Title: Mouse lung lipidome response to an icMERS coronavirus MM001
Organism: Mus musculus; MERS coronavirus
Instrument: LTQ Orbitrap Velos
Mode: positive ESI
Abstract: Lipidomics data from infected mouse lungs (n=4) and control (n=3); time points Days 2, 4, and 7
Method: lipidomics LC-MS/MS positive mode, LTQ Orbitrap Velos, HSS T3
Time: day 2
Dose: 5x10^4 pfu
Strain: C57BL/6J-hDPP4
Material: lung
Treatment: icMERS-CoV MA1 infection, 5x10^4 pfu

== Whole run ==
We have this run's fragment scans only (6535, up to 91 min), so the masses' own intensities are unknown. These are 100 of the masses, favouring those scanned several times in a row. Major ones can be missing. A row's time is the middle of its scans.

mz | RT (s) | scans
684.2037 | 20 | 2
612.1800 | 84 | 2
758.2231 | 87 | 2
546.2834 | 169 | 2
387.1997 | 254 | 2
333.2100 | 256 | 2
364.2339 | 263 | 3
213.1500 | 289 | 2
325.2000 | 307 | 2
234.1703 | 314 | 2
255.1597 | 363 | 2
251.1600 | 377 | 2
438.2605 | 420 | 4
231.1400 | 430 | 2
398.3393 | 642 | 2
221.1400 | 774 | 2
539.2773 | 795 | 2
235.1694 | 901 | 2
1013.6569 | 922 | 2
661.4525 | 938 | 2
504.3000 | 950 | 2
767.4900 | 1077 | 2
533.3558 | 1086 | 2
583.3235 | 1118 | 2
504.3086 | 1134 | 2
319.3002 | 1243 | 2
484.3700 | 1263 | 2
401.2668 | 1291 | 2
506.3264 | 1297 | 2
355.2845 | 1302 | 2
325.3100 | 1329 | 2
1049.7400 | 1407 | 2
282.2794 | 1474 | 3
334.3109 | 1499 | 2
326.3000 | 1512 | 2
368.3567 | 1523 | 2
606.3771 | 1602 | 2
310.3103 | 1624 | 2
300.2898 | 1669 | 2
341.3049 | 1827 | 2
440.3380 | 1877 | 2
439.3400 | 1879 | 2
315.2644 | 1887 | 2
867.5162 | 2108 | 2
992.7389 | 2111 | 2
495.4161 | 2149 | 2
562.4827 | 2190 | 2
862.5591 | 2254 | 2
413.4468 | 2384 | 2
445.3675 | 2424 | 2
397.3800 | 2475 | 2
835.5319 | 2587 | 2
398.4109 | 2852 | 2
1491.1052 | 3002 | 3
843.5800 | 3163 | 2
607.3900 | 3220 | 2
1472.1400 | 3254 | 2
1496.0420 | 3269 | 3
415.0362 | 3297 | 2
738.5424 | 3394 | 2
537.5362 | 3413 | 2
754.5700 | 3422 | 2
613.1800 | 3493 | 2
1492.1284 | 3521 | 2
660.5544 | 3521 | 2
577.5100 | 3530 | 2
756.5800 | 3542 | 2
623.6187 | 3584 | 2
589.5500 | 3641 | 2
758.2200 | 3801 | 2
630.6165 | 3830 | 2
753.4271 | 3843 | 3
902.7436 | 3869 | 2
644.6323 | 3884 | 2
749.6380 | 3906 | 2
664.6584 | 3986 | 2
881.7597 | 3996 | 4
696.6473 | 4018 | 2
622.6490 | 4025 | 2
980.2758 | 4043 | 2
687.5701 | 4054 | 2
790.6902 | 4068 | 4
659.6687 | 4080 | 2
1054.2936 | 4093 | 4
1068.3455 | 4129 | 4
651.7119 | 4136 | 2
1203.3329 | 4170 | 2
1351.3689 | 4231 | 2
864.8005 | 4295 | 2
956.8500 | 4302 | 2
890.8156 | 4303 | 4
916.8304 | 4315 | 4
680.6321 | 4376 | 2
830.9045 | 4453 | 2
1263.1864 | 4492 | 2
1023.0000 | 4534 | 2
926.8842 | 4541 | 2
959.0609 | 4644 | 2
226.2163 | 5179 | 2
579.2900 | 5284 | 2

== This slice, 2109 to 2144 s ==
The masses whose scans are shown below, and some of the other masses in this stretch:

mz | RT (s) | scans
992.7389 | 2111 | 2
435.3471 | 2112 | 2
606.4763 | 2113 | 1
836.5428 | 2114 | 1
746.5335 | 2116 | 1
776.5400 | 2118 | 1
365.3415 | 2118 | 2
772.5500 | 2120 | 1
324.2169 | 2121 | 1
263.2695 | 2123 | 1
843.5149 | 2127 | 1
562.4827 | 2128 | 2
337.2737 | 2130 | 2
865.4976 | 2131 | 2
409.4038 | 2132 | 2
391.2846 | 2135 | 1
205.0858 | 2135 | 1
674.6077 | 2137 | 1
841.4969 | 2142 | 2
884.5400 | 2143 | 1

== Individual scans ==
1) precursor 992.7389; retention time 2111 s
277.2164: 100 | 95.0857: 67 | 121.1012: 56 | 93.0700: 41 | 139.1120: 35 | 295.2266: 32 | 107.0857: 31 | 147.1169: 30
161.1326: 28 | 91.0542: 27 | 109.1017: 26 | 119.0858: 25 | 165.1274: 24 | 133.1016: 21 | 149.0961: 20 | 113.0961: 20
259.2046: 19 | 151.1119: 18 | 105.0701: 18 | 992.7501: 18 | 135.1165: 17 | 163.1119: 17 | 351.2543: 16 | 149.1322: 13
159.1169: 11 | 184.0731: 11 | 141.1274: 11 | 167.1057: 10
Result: Ion formula probably C57H102NO12+.
Peak formulas, by exact mass:
  91.0542 C7H7+
  93.0700 C7H9+
  95.0857 C7H11+
  105.0701 C8H9+
  107.0857 C8H11+
  109.1017 C8H13+
  113.0961 C7H13O+
  119.0858 C9H11+
  121.1012 C9H13+
  133.1016 C10H13+
  135.1165 C10H15+
  139.1120 C9H15O+
  141.1274 C9H17O+
  147.1169 C11H15+
  149.0961 C10H13O+
  149.1322 C11H17+
  151.1119 C10H15O+
  159.1169 C12H15+
  161.1326 C12H17+
  163.1119 C11H15O+
  165.1274 C11H17O+
  167.1057 C10H15O2+
  259.2046 C18H27O+
  277.2164 C18H29O2+
  295.2266 C18H31O3+
  351.2543 C21H35O4+
  992.7501 precursor

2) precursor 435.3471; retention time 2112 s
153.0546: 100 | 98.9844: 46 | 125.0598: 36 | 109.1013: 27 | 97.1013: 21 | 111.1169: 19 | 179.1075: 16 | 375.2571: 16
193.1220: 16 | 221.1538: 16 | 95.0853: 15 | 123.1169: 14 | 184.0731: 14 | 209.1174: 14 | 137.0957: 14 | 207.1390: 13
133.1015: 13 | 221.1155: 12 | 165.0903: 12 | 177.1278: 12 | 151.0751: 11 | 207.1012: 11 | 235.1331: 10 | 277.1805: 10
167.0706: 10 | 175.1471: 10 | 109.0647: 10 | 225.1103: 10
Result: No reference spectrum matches. Formula: undetermined. Fragments with one fitting formula: 133.1015 C10H13+, 123.1169 C9H15+, 111.1169 C8H15+, 109.1013 C8H13+, 97.1013 C7H13+.

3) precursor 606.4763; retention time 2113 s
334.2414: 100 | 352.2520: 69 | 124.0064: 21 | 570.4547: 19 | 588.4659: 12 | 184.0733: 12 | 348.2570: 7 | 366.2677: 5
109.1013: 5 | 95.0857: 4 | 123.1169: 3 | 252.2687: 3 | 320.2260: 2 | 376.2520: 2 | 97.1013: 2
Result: Likely formula C33H67NO6S ([M+H]+, ion C33H68NO6S+). Confidence 0.85. Class: Fatty Acyls.
Peak formulas, by exact mass:
  109.1013 C8H13+
  124.0064 C2H6NO3S+
  334.2414 C17H36NO3S+
  348.2570 C18H38NO3S+
  352.2520 C17H38NO4S+
  366.2677 C18H40NO4S+
  570.4547 C33H64NO4S+ (loss of 2 H2O)
  588.4659 C33H66NO5S+ (loss of H2O)
Structure candidates for C33H67NO6S [M+H]+, most likely first:
  CC(C)CCCCCCCCCCCC(O)C(=O)NC(CS(=O)(=O)O)C(O)CCCCCCCCCCCC(C)C (in silico) 0.07
  CCCCCCCCCCCCCCC(O)C(=O)NC(CS(=O)(=O)O)C(O)CCCCCCCCCCCCCC 0.04
  none of these 0.89

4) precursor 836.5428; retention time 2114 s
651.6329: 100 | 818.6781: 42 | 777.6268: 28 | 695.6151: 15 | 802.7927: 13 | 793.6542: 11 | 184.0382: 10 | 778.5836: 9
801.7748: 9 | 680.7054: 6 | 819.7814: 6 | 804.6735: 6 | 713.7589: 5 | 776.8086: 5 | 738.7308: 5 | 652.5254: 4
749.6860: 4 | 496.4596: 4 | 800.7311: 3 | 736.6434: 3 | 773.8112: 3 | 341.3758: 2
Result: Ion formula C46H79NO10P+; adduct and structure open. A better scan would help confirm this. Some main peaks are unassigned, so the spectrum may be mixed.

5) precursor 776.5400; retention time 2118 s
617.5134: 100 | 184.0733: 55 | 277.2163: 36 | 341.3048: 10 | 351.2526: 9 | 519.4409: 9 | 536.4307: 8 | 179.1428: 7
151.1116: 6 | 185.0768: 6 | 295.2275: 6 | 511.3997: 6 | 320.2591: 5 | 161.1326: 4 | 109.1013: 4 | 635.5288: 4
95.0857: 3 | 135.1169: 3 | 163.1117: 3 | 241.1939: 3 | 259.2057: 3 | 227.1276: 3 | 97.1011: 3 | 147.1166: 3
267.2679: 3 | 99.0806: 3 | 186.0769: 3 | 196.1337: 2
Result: Ion formula probably C41H79NO10P+. Confidence 0.58.
Peak formulas, by exact mass:
  109.1013 C8H13+
  151.1116 C10H15O+
  161.1326 C12H17+
  179.1428 C12H19O+
  184.0733 C5H15NO4P+
  277.2163 C18H29O2+
  295.2275 C18H31O3+
  320.2591 C20H34NO2+
  341.3048 C21H41O3+
  351.2526 C21H35O4+
  511.3997 C30H55O6+
  519.4409 C33H59O4+
  536.4307 C32H58NO5+
  617.5134 C39H69O5+
  635.5288 C39H71O6+

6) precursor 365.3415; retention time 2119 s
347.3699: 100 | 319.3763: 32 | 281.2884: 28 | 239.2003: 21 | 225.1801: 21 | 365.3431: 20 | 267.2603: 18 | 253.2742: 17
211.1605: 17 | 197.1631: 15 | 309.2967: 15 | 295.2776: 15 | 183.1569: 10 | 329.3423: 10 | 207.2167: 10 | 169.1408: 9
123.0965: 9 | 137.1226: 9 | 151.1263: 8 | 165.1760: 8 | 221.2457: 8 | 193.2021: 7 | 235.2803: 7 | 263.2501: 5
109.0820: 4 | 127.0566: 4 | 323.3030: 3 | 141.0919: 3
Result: Ion formula C24H45O2+; adduct and structure open. A better scan would help confirm this. Some main peaks are unassigned, so the spectrum may be mixed.

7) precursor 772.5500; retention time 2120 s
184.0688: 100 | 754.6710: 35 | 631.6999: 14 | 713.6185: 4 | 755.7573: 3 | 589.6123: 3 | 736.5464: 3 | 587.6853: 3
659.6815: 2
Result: Ion formula probably C42H79NO9P+. A better scan would help confirm this.

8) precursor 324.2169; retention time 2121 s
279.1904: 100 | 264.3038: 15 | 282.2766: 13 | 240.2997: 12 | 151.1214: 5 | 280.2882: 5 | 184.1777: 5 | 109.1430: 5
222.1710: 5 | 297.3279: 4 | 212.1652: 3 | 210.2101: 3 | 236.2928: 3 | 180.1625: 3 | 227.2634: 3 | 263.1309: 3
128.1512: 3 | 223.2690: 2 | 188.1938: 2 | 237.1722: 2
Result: Ion formula probably C18H30NO4+. A better scan would help confirm this. Some main peaks are unassigned, so the spectrum may be mixed.

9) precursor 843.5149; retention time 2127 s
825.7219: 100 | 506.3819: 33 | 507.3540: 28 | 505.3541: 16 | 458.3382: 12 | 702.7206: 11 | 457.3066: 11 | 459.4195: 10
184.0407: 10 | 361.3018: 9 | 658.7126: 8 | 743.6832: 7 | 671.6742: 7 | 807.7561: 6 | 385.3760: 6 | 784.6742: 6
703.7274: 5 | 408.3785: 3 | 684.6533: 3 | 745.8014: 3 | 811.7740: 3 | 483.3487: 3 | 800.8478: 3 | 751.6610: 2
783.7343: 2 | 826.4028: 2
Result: Ion formula C48H76O10P+; adduct and structure open. Another ion of the same compound would help confirm this.

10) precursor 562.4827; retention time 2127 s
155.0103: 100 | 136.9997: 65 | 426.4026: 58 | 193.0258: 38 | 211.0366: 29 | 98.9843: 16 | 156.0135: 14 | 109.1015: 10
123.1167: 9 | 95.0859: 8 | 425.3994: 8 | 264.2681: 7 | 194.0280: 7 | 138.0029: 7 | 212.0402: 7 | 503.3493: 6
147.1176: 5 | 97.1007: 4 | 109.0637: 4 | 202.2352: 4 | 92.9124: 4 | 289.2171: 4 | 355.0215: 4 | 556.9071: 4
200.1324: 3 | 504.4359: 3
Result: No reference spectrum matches. Formula: undetermined. Fragments with one fitting formula: 123.1167 C9H15+, 109.1015 C8H13+, 95.0859 C7H11+.

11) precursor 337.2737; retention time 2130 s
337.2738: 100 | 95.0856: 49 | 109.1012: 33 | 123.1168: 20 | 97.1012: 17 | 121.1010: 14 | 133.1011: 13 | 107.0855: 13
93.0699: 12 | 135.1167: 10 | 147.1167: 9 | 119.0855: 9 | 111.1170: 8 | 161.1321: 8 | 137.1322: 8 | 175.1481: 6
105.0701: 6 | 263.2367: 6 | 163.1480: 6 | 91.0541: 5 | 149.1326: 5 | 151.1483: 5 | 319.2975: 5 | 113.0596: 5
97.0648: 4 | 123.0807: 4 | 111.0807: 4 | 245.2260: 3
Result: A weak lead: MG 18:2, C21H38O4, [M+H-H2O]+. Confidence 0.54.
Peak formulas, by exact mass:
  91.0541 C7H7+
  93.0699 C7H9+
  95.0856 C7H11+
  97.0648 C6H9O+
  97.1012 C7H13+
  105.0701 C8H9+
  107.0855 C8H11+
  109.1012 C8H13+
  111.0807 C7H11O+
  111.1170 C8H15+
  113.0596 C6H9O2+
  119.0855 C9H11+
  121.1010 C9H13+
  123.0807 C8H11O+
  123.1168 C9H15+
  133.1011 C10H13+
  135.1167 C10H15+
  137.1322 C10H17+
  147.1167 C11H15+
  149.1326 C11H17+
  151.1483 C11H19+
  161.1321 C12H17+
  163.1480 C12H19+
  175.1481 C13H19+
  245.2260 C18H29+ (loss of C3H8O3)
  263.2367 C18H31O+ (loss of C3H6O2)
  337.2738 precursor

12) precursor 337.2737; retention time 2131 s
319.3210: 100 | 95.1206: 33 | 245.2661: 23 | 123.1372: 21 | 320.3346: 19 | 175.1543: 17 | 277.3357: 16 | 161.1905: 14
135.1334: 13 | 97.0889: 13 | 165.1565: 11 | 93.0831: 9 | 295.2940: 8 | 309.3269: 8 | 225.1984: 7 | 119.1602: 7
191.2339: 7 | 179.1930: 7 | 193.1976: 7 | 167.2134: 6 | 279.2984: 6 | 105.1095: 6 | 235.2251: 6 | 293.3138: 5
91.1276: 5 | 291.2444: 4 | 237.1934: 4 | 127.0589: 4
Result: Ion formula C21H37O3+; adduct and structure open. A better scan would help confirm this. Some main peaks are unassigned, so the spectrum may be mixed.

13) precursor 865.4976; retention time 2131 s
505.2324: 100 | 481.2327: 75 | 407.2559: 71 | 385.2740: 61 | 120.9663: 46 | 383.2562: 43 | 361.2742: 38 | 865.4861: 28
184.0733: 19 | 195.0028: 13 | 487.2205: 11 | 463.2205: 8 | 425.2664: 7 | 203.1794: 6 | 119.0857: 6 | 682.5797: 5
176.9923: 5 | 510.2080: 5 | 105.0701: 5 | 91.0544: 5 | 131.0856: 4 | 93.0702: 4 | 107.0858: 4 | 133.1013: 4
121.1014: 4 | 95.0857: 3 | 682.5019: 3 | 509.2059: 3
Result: Ion formula probably C48H75NaO10P+.
Peak formulas, by exact mass:
  91.0544 C7H7+
  93.0702 C7H9+
  105.0701 C8H9+
  119.0857 C9H11+
  131.0856 C10H11+
  176.9923 C3H7NaO5P+
  195.0028 C3H9NaO6P+
  203.1794 C15H23+
  487.2205 C25H37NaO6P+

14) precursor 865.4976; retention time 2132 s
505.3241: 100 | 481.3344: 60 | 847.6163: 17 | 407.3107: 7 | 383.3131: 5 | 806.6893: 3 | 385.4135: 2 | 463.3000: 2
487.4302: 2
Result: Ion formula probably C48H75NaO10P+.

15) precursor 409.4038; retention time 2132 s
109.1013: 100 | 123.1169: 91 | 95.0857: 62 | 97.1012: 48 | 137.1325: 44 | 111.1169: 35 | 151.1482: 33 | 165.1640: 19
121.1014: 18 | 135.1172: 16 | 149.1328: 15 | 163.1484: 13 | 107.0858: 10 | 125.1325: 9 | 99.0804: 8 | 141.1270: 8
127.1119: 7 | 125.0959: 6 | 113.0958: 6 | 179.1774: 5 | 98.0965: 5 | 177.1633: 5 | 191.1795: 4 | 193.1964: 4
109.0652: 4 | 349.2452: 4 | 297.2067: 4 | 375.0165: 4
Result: Likely formula C27H52O2 ([M+H]+, ion C27H53O2+). Confidence 0.93.
Peak formulas, by exact mass:
  95.0857 C7H11+
  97.1012 C7H13+
  99.0804 C6H11O+
  107.0858 C8H11+
  109.1013 C8H13+
  111.1169 C8H15+
  113.0958 C7H13O+
  121.1014 C9H13+
  123.1169 C9H15+
  125.0959 C8H13O+
  125.1325 C9H17+
  127.1119 C8H15O+
  135.1172 C10H15+
  137.1325 C10H17+
  141.1270 C9H17O+
  149.1328 C11H17+
  151.1482 C11H19+
  163.1484 C12H19+
  165.1640 C12H21+
  177.1633 C13H21+
  191.1795 C14H23+

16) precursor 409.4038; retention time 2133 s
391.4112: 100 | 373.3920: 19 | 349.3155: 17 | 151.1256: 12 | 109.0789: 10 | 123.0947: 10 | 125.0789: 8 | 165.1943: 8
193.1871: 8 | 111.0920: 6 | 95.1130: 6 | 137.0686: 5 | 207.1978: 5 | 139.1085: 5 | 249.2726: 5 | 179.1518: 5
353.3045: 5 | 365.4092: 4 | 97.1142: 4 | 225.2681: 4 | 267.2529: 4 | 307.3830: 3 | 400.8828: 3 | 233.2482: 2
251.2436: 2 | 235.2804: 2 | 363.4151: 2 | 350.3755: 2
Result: Ion formula C27H53O2+; adduct and structure open. A better scan would help confirm this. Some main peaks are unassigned, so the spectrum may be mixed.

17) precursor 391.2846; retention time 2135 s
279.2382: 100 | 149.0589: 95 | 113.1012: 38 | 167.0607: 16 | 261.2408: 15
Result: Ion formula probably C24H39O4+. Some main peaks are unassigned, so the spectrum may be mixed.

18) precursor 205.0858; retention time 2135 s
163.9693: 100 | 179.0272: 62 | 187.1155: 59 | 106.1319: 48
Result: Ion formula probably C12H13O3+.

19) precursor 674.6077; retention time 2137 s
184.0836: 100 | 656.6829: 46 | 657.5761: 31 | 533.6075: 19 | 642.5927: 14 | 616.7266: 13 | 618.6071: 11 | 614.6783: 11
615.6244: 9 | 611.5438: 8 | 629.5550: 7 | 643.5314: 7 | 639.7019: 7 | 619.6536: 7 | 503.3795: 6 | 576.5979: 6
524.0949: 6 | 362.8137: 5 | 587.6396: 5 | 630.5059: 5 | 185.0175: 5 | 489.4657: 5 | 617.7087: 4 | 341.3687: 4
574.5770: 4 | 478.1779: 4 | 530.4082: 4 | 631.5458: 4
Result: Ion formula probably C43H80NO4+. Some main peaks are unassigned, so the spectrum may be mixed.

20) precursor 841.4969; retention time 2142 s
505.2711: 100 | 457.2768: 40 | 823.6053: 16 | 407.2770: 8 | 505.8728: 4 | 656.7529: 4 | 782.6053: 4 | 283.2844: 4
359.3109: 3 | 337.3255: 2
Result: Ion formula probably C46H75NaO10P+.

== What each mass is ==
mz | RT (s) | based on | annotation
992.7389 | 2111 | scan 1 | tentatively C57H102NO12+
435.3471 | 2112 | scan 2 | unknown
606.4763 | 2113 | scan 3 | probably C33H67NO6S [M+H]+
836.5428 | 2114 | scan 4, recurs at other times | probably C46H79NO10P+ (the spectrum may be mixed) (perhaps background, or a peak's tail)
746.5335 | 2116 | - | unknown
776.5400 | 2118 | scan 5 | tentatively C41H79NO10P+
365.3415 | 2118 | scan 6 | probably C24H45O2+ (the spectrum may be mixed)
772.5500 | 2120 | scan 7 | tentatively C42H79NO9P+
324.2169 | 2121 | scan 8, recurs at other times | tentatively C18H30NO4+ (the spectrum may be mixed) (perhaps background, or a peak's tail)
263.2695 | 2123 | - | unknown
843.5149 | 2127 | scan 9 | probably C48H76O10P+
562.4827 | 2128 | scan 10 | unknown
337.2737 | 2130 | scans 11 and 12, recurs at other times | tentatively MG 18:2, C21H38O4 [M+H-H2O]+ (perhaps background, or a peak's tail)
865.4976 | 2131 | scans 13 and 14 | tentatively C48H75NaO10P+
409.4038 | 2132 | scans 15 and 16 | probably C27H52O2 [M+H]+
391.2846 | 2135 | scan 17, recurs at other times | tentatively C24H39O4+ (the spectrum may be mixed) (perhaps background, or a peak's tail)
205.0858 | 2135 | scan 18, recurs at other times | tentatively C12H13O3+ (perhaps background, or a peak's tail)
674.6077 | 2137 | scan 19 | tentatively C43H80NO4+ (the spectrum may be mixed)
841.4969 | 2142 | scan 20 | tentatively C46H75NaO10P+
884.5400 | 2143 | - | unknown